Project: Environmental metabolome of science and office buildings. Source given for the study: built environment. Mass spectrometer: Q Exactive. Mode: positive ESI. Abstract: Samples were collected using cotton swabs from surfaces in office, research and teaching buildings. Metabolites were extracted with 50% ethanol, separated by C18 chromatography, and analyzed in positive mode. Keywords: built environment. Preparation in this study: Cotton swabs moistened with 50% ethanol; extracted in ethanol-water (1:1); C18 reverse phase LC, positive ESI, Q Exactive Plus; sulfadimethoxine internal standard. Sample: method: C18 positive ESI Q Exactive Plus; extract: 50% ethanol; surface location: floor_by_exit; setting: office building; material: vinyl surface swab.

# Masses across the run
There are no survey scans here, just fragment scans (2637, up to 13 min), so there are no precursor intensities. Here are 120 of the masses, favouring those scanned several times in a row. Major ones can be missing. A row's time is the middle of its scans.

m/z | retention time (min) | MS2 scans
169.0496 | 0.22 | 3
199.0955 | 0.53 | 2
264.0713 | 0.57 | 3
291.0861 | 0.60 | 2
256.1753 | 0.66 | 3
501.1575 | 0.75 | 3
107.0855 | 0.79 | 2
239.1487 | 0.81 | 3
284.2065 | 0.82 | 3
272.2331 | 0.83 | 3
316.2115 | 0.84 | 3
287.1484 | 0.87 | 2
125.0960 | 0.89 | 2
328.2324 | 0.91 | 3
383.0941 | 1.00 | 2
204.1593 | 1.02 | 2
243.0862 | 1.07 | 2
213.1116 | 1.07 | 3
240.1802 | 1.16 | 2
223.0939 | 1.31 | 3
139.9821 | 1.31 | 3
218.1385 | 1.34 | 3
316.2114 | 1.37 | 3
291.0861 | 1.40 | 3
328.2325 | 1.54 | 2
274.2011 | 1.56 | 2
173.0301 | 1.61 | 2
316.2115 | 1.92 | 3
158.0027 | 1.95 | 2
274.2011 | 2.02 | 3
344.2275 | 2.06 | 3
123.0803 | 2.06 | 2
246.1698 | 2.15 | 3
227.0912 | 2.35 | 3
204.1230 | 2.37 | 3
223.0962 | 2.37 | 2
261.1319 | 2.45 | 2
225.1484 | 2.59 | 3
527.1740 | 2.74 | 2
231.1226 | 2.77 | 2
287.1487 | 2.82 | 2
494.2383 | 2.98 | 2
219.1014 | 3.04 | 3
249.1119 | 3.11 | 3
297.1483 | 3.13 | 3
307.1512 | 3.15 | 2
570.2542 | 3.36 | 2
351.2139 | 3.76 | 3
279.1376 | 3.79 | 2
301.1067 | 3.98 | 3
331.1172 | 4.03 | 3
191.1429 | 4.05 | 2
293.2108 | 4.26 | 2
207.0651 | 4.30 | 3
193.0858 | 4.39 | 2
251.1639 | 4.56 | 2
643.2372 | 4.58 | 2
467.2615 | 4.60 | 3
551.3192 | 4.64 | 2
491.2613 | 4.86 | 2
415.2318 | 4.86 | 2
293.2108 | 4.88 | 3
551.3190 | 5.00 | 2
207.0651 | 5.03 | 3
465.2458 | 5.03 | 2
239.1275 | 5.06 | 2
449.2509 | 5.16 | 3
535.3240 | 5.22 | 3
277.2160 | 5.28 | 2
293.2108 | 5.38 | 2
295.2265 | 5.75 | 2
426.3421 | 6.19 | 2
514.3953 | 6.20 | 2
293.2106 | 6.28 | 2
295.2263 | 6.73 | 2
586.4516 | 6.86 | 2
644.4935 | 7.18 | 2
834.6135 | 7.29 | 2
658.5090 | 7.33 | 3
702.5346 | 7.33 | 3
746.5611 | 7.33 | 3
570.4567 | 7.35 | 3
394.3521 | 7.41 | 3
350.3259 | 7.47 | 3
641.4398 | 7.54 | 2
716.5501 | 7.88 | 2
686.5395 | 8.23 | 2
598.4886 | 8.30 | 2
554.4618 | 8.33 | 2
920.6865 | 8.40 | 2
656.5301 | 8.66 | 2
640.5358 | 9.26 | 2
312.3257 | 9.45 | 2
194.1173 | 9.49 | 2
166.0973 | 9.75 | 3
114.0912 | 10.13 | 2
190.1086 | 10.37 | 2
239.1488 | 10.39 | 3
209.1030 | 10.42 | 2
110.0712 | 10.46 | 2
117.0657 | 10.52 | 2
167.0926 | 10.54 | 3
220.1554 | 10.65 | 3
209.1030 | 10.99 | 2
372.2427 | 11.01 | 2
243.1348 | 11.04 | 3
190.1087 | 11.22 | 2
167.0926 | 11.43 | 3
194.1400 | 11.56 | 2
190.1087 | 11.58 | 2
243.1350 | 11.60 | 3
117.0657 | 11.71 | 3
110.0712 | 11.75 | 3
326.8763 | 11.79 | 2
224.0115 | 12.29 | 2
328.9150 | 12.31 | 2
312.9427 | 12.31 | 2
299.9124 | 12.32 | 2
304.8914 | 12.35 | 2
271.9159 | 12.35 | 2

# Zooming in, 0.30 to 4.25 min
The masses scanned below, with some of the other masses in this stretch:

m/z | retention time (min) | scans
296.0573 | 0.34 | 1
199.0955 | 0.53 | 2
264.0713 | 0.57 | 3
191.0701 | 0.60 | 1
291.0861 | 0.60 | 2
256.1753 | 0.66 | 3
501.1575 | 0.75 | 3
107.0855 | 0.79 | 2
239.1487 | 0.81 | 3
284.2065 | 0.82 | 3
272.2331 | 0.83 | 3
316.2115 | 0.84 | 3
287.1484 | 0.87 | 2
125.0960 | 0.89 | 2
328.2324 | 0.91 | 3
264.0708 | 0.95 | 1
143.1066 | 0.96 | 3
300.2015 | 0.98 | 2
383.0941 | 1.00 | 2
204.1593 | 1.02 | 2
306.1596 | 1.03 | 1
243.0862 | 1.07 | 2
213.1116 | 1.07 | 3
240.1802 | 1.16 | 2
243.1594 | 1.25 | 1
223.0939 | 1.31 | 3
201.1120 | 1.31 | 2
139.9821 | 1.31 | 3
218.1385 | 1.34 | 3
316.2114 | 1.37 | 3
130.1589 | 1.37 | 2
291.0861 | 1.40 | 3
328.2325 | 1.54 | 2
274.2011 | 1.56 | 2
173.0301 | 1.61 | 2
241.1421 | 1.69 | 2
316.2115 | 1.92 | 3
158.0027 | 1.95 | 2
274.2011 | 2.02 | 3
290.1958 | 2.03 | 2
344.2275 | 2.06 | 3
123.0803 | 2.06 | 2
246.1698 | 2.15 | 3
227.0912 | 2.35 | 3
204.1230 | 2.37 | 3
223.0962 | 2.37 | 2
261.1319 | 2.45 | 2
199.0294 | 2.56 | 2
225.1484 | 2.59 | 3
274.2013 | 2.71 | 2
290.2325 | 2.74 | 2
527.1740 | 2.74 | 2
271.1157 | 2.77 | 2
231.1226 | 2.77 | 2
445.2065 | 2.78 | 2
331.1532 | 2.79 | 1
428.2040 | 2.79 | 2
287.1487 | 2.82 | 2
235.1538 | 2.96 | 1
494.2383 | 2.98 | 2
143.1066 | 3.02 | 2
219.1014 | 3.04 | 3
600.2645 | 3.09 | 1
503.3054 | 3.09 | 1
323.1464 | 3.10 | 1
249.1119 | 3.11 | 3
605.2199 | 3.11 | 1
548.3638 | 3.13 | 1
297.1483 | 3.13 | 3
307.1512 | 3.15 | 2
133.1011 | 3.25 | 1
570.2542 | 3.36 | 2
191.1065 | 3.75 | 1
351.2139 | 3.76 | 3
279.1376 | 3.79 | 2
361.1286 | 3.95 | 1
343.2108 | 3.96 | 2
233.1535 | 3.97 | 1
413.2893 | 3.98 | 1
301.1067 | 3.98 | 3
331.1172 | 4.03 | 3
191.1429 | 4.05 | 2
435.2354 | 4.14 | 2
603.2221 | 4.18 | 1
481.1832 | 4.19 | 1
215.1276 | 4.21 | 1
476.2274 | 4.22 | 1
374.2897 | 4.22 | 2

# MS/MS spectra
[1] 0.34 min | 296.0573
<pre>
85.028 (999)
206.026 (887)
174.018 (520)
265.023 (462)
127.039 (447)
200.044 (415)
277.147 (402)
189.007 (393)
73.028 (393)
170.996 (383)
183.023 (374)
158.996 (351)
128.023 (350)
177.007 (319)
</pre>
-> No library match. No confident formula. By mass alone: 127.039 C6H7O3+, 85.028 C4H5O2+, 73.028 C3H5O2+.

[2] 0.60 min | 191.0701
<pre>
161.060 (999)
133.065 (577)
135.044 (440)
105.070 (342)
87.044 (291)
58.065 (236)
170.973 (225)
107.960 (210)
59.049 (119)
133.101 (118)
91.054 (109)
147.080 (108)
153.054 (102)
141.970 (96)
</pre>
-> Ion formula C11H11O3+; adduct and structure open. Estimated probability 0.99.
Peak formulas, by exact mass:
- 59.049: C3H7O+
- 87.044: C4H7O2+
- 91.054: C7H7+
- 105.070: C8H9+ loss of C3H2O3
- 133.065: C9H9O+ loss of C2H2O2
- 135.044: C8H7O2+ loss of C3H4O
- 147.080: C10H11O+ loss of CO2
- 153.054: C8H9O3+ loss of C3H2
- 161.060: C10H9O2+ loss of CH2O

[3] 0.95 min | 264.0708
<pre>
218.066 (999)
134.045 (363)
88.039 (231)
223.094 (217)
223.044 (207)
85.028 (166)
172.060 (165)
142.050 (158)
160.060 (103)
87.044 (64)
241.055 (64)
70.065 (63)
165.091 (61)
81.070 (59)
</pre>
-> C9H14NO8+; most likely C9H13NO8 as [M+H]+. No structure assigned. Estimated probability 0.97. Class: Carboxylic acids and derivatives.
Peak formulas, by exact mass:
- 70.065: C4H8N+
- 81.070: C6H9+
- 85.028: C4H5O2+
- 87.044: C4H7O2+
- 88.039: C3H6NO2+
- 134.045: C4H8NO4+
- 142.050: C6H8NO3+
- 160.060: C6H10NO4+
- 172.060: C7H10NO4+ loss of C2H4O4
- 218.066: C8H12NO6+ loss of CH2O2
- 223.044: C7H11O8+ loss of C2H3N
Candidates for C9H13NO8 [M+H]+, with the chance of each:
- 2-[bis(carboxymethyl)amino]pentanedioic acid, O=C(O)CCC(C(=O)O)N(CC(=O)O)CC(=O)O 0.38
- 2-[bis(formyloxymethyl)amino]pentanedioic acid, O=COCN(COC=O)C(CCC(=O)O)C(=O)O 0.09
- none of these 0.53

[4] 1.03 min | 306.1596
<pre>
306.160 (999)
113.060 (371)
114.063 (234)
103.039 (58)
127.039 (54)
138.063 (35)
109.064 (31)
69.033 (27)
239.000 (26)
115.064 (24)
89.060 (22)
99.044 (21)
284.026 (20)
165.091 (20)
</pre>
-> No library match. No confident formula. By mass alone: 127.039 C6H7O3+, 113.060 C6H9O2+, 109.064 C7H9O+, 103.039 C4H7O3+, 99.044 C5H7O2+, 89.060 C4H9O2+, 69.033 C4H5O+.

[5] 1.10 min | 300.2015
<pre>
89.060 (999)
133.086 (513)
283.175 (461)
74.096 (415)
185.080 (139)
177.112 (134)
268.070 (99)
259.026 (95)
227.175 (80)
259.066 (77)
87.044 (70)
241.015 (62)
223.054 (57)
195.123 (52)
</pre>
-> Ion formula C12H30NO7+; adduct and structure open. Estimated probability 1.00. Class: Organooxygen compounds.
Peak formulas, by exact mass:
- 87.044: C4H7O2+
- 89.060: C4H9O2+
- 133.086: C6H13O3+
- 195.123: C8H19O5+
- 283.175: C12H27O7+ loss of NH3

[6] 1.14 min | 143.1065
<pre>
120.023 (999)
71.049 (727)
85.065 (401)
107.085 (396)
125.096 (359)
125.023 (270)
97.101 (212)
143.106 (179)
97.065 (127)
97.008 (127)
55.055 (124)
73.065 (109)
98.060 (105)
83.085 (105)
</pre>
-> Ion formula C8H15O2+; adduct and structure open. Estimated probability 1.00.
Peak formulas, by exact mass:
- 55.055: C4H7+ loss of C4H8O2
- 71.049: C4H7O+ loss of C4H8O
- 73.065: C4H9O+ loss of C4H6O
- 83.085: C6H11+ loss of C2H4O2
- 85.065: C5H9O+ loss of C3H6O
- 97.065: C6H9O+ loss of C2H6O
- 97.101: C7H13+ loss of CH2O2
- 107.085: C8H11+ loss of 2 H2O
- 125.096: C8H13O+ loss of H2O
- 143.106: C8H15O2+ precursor

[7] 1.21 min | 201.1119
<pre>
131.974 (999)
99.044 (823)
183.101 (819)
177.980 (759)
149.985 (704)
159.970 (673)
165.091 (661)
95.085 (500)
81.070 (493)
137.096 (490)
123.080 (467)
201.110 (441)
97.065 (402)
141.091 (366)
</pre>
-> Tentative composition C10H17O4+. A better scan would help confirm this. Estimated probability 0.80.
Peak formulas, by exact mass:
- 81.070: C6H9+
- 95.085: C7H11+
- 97.065: C6H9O+
- 99.044: C5H7O2+
- 123.080: C8H11O+ loss of C2H6O3
- 137.096: C9H13O+ loss of CH2O2 + H2O
- 141.091: C8H13O2+ loss of C2H4O2
- 165.091: C10H13O2+ loss of 2 H2O
- 183.101: C10H15O3+ loss of H2O
- 201.110: C10H17O4+ precursor

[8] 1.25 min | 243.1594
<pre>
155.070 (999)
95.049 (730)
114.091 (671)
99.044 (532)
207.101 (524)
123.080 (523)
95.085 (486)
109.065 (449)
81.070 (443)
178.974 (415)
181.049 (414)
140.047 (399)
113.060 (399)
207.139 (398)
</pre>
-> C13H23O4+; most likely C13H22O4 as [M+H]+. No structure assigned. Estimated probability 0.86.
Peak formulas, by exact mass:
- 81.070: C6H9+
- 95.049: C6H7O+
- 95.085: C7H11+
- 99.044: C5H7O2+
- 109.065: C7H9O+
- 113.060: C6H9O2+
- 123.080: C8H11O+
- 140.047: C7H8O3+•
- 155.070: C8H11O3+ loss of C5H12O
- 207.139: C13H19O2+ loss of 2 H2O

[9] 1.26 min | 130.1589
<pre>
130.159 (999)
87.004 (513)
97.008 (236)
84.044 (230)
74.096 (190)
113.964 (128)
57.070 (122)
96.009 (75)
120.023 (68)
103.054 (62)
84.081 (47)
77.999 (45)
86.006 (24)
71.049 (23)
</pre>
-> Tentative composition C8H20N+.

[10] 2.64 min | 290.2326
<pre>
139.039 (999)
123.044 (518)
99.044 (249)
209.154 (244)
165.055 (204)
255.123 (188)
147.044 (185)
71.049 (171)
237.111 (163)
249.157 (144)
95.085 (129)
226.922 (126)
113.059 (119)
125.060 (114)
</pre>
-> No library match. No confident formula. By mass alone: 71.049 C4H7O+.

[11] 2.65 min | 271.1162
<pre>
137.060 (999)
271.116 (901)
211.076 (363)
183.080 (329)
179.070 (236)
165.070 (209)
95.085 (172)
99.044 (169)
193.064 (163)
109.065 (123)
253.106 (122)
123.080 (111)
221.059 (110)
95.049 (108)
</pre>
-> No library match. No confident formula. Mass differences fit H2O to 253.106, C6H8O6 to 95.085. By mass alone: 137.060 C8H9O2+, 123.080 C8H11O+, 109.065 C7H9O+, 99.044 C5H7O2+, 95.085 C7H11+, 95.049 C6H7O+.

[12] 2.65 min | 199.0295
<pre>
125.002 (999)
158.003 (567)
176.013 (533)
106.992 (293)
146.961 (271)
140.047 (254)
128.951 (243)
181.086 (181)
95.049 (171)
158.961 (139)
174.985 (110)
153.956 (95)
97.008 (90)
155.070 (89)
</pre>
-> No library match. No confident formula.

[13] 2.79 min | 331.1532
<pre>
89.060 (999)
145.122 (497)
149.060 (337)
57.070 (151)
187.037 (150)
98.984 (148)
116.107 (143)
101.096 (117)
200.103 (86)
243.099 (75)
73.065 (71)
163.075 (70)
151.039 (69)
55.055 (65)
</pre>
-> C12H28O8P+; most likely C12H27O8P as [M+H]+. No structure assigned. Estimated probability 0.90.
Peak formulas, by exact mass:
- 55.055: C4H7+
- 57.070: C4H9+
- 73.065: C4H9O+
- 89.060: C4H9O2+
- 98.984: H4O4P+
- 101.096: C6H13O+
- 145.122: C8H17O2+
- 149.060: C9H9O2+
- 151.039: C8H7O3+
- 163.075: C10H11O2+
- 187.037: C4H12O6P+
- 243.099: C8H20O6P+ loss of C4H8O2
Candidates for C12H27O8P [M+H]+, with the chance of each:
- CCCCOCCOCCOP(=O)(O)OCCOCCO (in silico) 0.21
- none of these 0.79

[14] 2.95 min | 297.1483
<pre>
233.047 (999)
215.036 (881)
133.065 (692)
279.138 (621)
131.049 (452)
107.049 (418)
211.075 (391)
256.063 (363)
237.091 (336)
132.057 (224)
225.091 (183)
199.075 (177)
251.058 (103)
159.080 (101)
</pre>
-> C19H21O3+; most likely C19H20O3 as [M+H]+. No structure assigned. Estimated probability 0.95.
Peak formulas, by exact mass:
- 107.049: C7H7O+
- 131.049: C9H7O+
- 132.057: C9H8O+•
- 133.065: C9H9O+
- 159.080: C11H11O+
- 199.075: C13H11O2+ loss of C6H10O
- 211.075: C14H11O2+ loss of C5H10O
- 225.091: C15H13O2+ loss of C4H8O
- 237.091: C16H13O2+ loss of C3H8O
- 279.138: C19H19O2+ loss of H2O

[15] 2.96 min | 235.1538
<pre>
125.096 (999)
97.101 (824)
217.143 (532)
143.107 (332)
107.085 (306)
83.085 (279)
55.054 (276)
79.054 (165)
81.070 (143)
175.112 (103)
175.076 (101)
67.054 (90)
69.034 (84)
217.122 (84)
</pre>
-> A weak lead: MG 8:0;O, C11H22O5, [M+H]+. Estimated probability 0.75.
Peak formulas, by exact mass:
- 55.054: C4H7+
- 67.054: C5H7+
- 69.034: C4H5O+
- 79.054: C6H7+
- 81.070: C6H9+
- 83.085: C6H11+
- 97.101: C7H13+
- 107.085: C8H11+
- 125.096: C8H13O+
- 143.107: C8H15O2+ loss of C3H8O3
- 217.143: C11H21O4+ loss of H2O

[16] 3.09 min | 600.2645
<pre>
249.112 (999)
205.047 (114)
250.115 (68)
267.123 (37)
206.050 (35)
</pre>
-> C28H38O13, seen as [M+NH4]+. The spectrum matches Lyoniresinol 9'-glucoside, COc1cc(C2c3c(cc(OC)c(O)c3OC)CC(CO)C2COC2OC(CO)C(O)C(O)C2O)cc(OC)c1O (MSI level 2). Alternative with the same formula: COc1cc(C2c3cc(OC)c(OC4OC(CO)C(O)C(O)C4O)c(OC)c3CC(CO)C2CO)cc(OC)c1O.
Peak formulas, by exact mass:
- 249.112: C14H17O4+
- 267.123: C14H19O5+

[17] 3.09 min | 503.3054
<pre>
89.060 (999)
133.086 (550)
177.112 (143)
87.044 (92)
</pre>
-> Neutral formula C22H46O12 ([M+H]+); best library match undecaethylene glycol, SMILES OCCOCCOCCOCCOCCOCCOCCOCCOCCOCCOCCO.
Peak formulas, by exact mass:
- 87.044: C4H7O2+
- 89.060: C4H9O2+
- 133.086: C6H13O3+
- 177.112: C8H17O4+

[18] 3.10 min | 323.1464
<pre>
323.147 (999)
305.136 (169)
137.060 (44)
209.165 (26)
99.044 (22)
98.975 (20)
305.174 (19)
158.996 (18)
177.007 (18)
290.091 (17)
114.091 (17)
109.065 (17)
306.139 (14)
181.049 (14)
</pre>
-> C15H24NaO6+; most likely C15H24O6 as [M+Na]+. No structure assigned. Estimated probability 0.92.
Peak formulas, by exact mass:
- 99.044: C5H7O2+
- 109.065: C7H9O+
- 137.060: C8H9O2+
- 181.049: C9H9O4+
- 305.136: C15H22NaO5+ loss of H2O
- 323.147: C15H24NaO6+ precursor

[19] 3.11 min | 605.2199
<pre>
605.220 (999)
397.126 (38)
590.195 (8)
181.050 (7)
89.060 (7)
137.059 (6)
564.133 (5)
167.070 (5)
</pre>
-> Comes out with scan 16, and together they fit one molecule, C28H38O13, as [M+NH4]+ there and [M+Na]+ here. The ion is then C28H38NaO13+.
Peak formulas, by exact mass:
- 89.060: C4H9O2+
- 137.059: C8H9O2+
- 167.070: C9H11O3+
- 181.050: C9H9O4+
- 397.126: C20H22NaO7+
- 590.195: C27H35NaO13+•
- 605.220: C28H38NaO13+ precursor
Candidates for C28H38O13 [M+Na]+, with the chance of each:
- COc1cc(C2c3c(cc(OC)c(O)c3OC)CC(CO)C2C2(OC)OC(CO)C(O)C(O)C2O)cc(OC)c1O 0.15
- COc1cc(C2OC(c3cc(OC)c(O)c(OC)c3)C(COC3OC(C)C(O)C(O)C3O)C2CO)cc(OC)c1O 0.06
- none of these 0.79

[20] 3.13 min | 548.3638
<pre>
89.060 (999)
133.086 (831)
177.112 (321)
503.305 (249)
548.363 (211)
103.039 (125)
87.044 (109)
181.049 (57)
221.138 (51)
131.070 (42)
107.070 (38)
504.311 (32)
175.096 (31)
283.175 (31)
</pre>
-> C24H54NO12+; most likely C24H50O12 as [M+NH4]+. No structure assigned. Estimated probability 0.93. Class: Organooxygen compounds.
Peak formulas, by exact mass:
- 87.044: C4H7O2+
- 89.060: C4H9O2+
- 103.039: C4H7O3+
- 131.070: C6H11O3+
- 133.086: C6H13O3+
- 177.112: C8H17O4+
- 181.049: C9H9O4+
- 221.138: C10H21O5+
- 503.305: C22H47O12+ loss of C2H7N
- 548.363: C24H54NO12+ precursor
Candidates for C24H50O12 [M+NH4]+, with the chance of each:
- CCOCCOCCOCCOCCOCCOCCOCCOCCOCCOCCOCCO (in silico) 0.13
- none of these 0.87

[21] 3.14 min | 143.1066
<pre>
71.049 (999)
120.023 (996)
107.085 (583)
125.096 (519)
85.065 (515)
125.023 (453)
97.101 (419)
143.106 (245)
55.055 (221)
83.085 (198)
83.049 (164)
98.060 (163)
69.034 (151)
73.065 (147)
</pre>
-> Ion formula C8H15O2+; adduct and structure open. Estimated probability 1.00.
Peak formulas, by exact mass:
- 55.055: C4H7+ loss of C4H8O2
- 69.034: C4H5O+ loss of C4H10O
- 71.049: C4H7O+ loss of C4H8O
- 73.065: C4H9O+ loss of C4H6O
- 83.049: C5H7O+ loss of C3H8O
- 83.085: C6H11+ loss of C2H4O2
- 85.065: C5H9O+ loss of C3H6O
- 97.101: C7H13+ loss of CH2O2
- 107.085: C8H11+ loss of 2 H2O
- 125.096: C8H13O+ loss of H2O
- 143.106: C8H15O2+ precursor

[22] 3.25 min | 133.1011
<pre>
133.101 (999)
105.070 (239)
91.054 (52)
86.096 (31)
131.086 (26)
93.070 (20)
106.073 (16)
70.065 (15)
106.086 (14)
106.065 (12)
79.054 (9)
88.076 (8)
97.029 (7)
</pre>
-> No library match. No confident formula. Mass differences fit C2H4 to 105.070, C3H6 to 91.054. By mass alone: 131.086 C10H11+, 105.070 C8H9+, 93.070 C7H9+, 91.054 C7H7+. Often a marker: 91.054 (benzyl or tropylium); isomers are possible.

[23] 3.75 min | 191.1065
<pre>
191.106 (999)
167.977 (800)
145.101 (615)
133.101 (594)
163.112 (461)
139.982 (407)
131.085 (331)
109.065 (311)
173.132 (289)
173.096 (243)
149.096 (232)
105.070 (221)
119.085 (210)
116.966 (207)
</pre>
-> Ion formula C12H15O2+; adduct and structure open. Estimated probability 1.00.
Peak formulas, by exact mass:
- 105.070: C8H9+ loss of C4H6O2
- 109.065: C7H9O+ loss of C5H6O
- 119.085: C9H11+ loss of C3H4O2
- 131.085: C10H11+ loss of C2H4O2
- 133.101: C10H13+ loss of C2H2O2
- 145.101: C11H13+ loss of CH2O2
- 149.096: C10H13O+ loss of C2H2O
- 163.112: C11H15O+ loss of CO
- 173.096: C12H13O+ loss of H2O
- 191.106: C12H15O2+ precursor

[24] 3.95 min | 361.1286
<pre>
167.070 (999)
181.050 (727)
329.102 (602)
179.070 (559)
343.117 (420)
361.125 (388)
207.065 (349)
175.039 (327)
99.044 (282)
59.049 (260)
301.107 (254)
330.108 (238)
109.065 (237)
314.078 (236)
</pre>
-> Ion formula C19H21O7+; adduct and structure open. Estimated probability 1.00.
Peak formulas, by exact mass:
- 59.049: C3H7O+
- 99.044: C5H7O2+
- 109.065: C7H9O+
- 167.070: C9H11O3+
- 175.039: C10H7O3+
- 179.070: C10H11O3+
- 181.050: C9H9O4+
- 207.065: C11H11O4+
- 301.107: C17H17O5+ loss of C2H4O2
- 314.078: C17H14O6+•
- 329.102: C18H17O6+ loss of CH4O
- 343.117: C19H19O6+ loss of H2O
- 361.125: C19H21O7+ precursor

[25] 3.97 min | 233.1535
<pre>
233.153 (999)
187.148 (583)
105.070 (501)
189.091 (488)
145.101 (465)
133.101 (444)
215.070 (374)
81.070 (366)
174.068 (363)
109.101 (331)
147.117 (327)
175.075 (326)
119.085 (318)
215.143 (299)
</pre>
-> Ion formula C15H21O2+; adduct and structure open. Estimated probability 1.00.
Peak formulas, by exact mass:
- 81.070: C6H9+
- 105.070: C8H9+
- 109.101: C8H13+
- 119.085: C9H11+
- 133.101: C10H13+
- 145.101: C11H13+ loss of C4H8O2
- 147.117: C11H15+ loss of C4H6O2
- 175.075: C11H11O2+ loss of C4H10
- 187.148: C14H19+ loss of CH2O2
- 189.091: C12H13O2+ loss of C3H8
- 215.143: C15H19O+ loss of H2O
- 233.153: C15H21O2+ precursor

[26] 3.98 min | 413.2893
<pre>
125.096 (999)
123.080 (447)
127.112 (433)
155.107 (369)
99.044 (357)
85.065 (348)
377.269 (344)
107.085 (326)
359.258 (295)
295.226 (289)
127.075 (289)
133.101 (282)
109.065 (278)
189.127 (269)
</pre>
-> Tentative composition C23H41O6+. Estimated probability 0.64.
Peak formulas, by exact mass:
- 85.065: C5H9O+
- 99.044: C5H7O2+
- 107.085: C8H11+
- 109.065: C7H9O+
- 123.080: C8H11O+
- 125.096: C8H13O+
- 127.075: C7H11O2+
- 127.112: C8H15O+
- 133.101: C10H13+
- 155.107: C9H15O2+
- 189.127: C13H17O+
- 295.226: C18H31O3+
- 359.258: C23H35O3+ loss of 3 H2O
- 377.269: C23H37O4+ loss of 2 H2O

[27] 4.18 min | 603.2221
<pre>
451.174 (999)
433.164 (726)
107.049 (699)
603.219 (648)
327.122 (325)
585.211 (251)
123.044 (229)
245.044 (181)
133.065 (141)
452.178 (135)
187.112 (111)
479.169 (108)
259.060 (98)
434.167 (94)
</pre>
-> C34H35O10+; most likely C34H34O10 as [M+H]+. No structure assigned. Estimated probability 0.79.
Peak formulas, by exact mass:
- 107.049: C7H7O+
- 123.044: C7H7O2+
- 133.065: C9H9O+
- 187.112: C13H15O+
- 245.044: C13H9O5+
- 259.060: C14H11O5+
- 327.122: C19H19O5+
- 433.164: C26H25O6+
- 451.174: C26H27O7+
- 479.169: C27H27O8+
- 585.211: C34H33O9+ loss of H2O
- 603.219: C34H35O10+ precursor
Candidates for C34H34O10 [M+H]+, with the chance of each:
- O=C(O)COc1ccc(Cc2ccc(OCC(O)C(O)COc3ccc(Cc4ccc(OCC(=O)O)cc4)cc3)cc2)cc1 0.36
- none of these 0.64

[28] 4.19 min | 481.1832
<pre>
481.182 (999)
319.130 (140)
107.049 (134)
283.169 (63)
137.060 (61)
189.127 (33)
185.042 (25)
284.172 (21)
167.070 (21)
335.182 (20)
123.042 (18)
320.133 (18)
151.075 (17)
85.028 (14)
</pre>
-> C25H30NaO8+; most likely C25H30O8 as [M+Na]+. No structure assigned. Estimated probability 0.98.
Peak formulas, by exact mass:
- 85.028: C4H5O2+
- 107.049: C7H7O+
- 123.042: C5H8NaO2+
- 137.060: C8H9O2+
- 151.075: C9H11O2+
- 167.070: C9H11O3+
- 185.042: C6H10NaO5+
- 189.127: C13H17O+
- 283.169: C19H23O2+
- 319.130: C19H20NaO3+
- 481.182: C25H30NaO8+ precursor

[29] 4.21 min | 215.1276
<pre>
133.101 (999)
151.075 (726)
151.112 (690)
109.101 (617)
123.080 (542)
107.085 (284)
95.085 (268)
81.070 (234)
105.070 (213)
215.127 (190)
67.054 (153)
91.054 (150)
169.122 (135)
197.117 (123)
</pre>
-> Level 3: related to the [M+H-H2O]+ ion of 3-hydroxy-4-decenoic acid, CCCCCC=CC(O)CC(=O)O, with +CH2O2 (+46.0055 Da). Ion formula C11H19O4+. The formula is firmer than the structure.
Peak formulas, by exact mass:
- 67.054: C5H7+
- 81.070: C6H9+
- 91.054: C7H7+
- 95.085: C7H11+
- 105.070: C8H9+
- 107.085: C8H11+
- 109.101: C8H13+
- 123.080: C8H11O+ loss of C3H8O3
- 133.101: C10H13+
- 151.075: C9H11O2+
- 151.112: C10H15O+ loss of CH2O2 + H2O
- 169.122: C10H17O2+ loss of CH2O2
- 197.117: C11H17O3+ loss of H2O
- 215.127: C11H19O4+ precursor

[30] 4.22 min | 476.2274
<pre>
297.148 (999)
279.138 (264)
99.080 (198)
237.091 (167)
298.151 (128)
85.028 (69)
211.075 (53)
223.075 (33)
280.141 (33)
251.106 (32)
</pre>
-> Elutes with scan 28, and together they fit one molecule, C25H30O8, as [M+Na]+ there and [M+NH4]+ here. That would make the ion C25H34NO8+.
Peak formulas, by exact mass:
- 85.028: C4H5O2+
- 99.080: C6H11O+
- 211.075: C14H11O2+
- 237.091: C16H13O2+
- 279.138: C19H19O2+
- 297.148: C19H21O3+
Candidates for C25H30O8 [M+NH4]+, with the chance of each:
- O=C1CCCCc2ccc(O)c(c2)-c2cc(ccc2OC2OC(CO)C(O)C(O)C2O)CC1 0.14
- O=C1CCCCc2ccc(OC3OC(CO)C(O)C(O)C3O)c(c2)Oc2ccc(cc2)CC1 0.11
- none of these 0.75

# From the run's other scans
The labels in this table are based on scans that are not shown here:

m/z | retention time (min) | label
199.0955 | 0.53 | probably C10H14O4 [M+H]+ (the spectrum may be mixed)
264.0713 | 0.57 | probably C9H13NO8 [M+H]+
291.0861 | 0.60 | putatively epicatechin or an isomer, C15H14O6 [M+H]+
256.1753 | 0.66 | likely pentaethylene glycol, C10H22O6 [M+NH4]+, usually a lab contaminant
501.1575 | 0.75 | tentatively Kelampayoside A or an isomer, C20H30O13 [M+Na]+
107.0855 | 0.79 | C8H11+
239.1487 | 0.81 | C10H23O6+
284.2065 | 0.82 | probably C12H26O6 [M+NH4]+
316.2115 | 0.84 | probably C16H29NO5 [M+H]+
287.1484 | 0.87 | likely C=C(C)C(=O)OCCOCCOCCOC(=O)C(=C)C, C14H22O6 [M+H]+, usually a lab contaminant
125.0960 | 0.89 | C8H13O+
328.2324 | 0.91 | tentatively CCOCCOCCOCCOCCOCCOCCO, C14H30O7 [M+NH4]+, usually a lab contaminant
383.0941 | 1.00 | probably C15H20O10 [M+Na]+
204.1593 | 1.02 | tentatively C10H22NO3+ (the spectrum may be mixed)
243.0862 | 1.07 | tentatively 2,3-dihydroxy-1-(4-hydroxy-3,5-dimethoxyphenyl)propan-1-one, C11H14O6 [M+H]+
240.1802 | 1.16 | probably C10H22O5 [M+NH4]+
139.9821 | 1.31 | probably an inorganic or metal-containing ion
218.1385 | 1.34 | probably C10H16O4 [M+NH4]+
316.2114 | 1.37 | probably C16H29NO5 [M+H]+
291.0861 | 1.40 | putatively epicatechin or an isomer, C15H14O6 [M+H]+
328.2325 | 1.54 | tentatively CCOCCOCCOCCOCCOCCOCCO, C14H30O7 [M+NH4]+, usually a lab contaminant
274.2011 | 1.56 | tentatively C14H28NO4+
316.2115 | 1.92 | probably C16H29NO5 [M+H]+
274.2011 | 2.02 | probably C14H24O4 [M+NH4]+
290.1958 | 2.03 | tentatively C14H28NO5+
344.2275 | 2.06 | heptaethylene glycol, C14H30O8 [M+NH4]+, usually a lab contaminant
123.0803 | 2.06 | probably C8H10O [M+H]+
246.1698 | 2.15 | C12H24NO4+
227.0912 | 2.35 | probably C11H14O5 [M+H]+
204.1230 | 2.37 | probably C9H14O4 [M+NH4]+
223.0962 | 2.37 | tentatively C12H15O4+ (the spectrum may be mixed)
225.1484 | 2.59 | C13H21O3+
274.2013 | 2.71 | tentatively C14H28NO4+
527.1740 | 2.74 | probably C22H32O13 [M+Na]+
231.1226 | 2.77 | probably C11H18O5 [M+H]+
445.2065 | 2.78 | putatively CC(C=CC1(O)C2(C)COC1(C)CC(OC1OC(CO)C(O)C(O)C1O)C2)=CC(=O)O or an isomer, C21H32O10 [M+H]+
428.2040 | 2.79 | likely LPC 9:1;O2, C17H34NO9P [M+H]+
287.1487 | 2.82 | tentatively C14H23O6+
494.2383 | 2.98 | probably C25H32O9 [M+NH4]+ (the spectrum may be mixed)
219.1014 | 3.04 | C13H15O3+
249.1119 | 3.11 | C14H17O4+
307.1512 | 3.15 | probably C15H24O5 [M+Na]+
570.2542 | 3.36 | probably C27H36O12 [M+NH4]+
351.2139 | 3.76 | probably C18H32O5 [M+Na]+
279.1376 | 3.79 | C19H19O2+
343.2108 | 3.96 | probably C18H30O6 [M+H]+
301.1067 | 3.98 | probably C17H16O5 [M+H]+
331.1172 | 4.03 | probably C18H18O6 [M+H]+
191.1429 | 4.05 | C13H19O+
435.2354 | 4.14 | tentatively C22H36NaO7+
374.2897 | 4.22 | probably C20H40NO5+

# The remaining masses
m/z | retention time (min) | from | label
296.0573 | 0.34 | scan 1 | unlabelled
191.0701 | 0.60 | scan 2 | C11H11O3+
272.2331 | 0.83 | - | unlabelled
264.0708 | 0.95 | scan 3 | probably C9H13NO8 [M+H]+
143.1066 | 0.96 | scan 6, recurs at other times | C8H15O2+ (perhaps background, or a peak's tail)
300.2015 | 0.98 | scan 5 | C12H30NO7+
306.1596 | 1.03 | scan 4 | unlabelled
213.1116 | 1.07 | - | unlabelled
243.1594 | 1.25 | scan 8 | probably C13H22O4 [M+H]+
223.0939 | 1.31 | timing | probably [M+Na]+ of the molecule that gives 218.1385 (C10H16O4)
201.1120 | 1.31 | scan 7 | tentatively C10H17O4+
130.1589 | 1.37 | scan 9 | tentatively C8H20N+
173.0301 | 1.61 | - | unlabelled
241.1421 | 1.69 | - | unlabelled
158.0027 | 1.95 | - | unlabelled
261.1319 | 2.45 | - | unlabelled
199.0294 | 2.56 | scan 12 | unlabelled
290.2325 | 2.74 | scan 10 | unlabelled
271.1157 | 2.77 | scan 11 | unlabelled
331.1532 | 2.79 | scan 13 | probably C12H27O8P [M+H]+
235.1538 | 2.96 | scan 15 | tentatively MG 8:0;O, C11H22O5 [M+H]+
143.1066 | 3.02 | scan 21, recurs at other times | C8H15O2+ (perhaps background, or a peak's tail)
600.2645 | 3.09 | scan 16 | putatively Lyoniresinol 9'-glucoside or an isomer, C28H38O13 [M+NH4]+
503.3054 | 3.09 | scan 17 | putatively undecaethylene glycol, C22H46O12 [M+H]+, usually a lab contaminant
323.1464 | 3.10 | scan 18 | probably C15H24O6 [M+Na]+
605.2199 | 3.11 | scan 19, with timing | probably [M+Na]+ of the molecule that gives 600.2645 (putatively Lyoniresinol 9'-glucoside or an isomer)
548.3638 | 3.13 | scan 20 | probably C24H50O12 [M+NH4]+, in a PEG-type series, so probably a contaminant
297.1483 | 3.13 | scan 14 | probably C19H20O3 [M+H]+
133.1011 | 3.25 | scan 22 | unlabelled
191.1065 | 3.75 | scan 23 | C12H15O2+
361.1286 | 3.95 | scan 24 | C19H21O7+
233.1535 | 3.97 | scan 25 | C15H21O2+
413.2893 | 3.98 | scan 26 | tentatively C23H41O6+
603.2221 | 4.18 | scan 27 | probably C34H34O10 [M+H]+
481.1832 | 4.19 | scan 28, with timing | probably [M+Na]+ of the molecule that gives 476.2274 (C25H30O8)
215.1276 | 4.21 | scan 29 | C11H19O4+
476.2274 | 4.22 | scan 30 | probably C25H30O8 [M+NH4]+

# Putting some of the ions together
- At 1.34 min, 2 masses probably come from one molecule, C10H16O4: 218.1385 [M+NH4]+ and 223.0939 [M+Na]+.
- At 3.09 min, 2 masses probably come from one molecule, putatively Lyoniresinol 9'-glucoside or an isomer (C28H38O13): 600.2645 [M+NH4]+ and 605.2199 [M+Na]+.
- At 4.22 min, 2 masses probably come from one molecule, C25H30O8: 476.2274 [M+NH4]+ and 481.1832 [M+Na]+.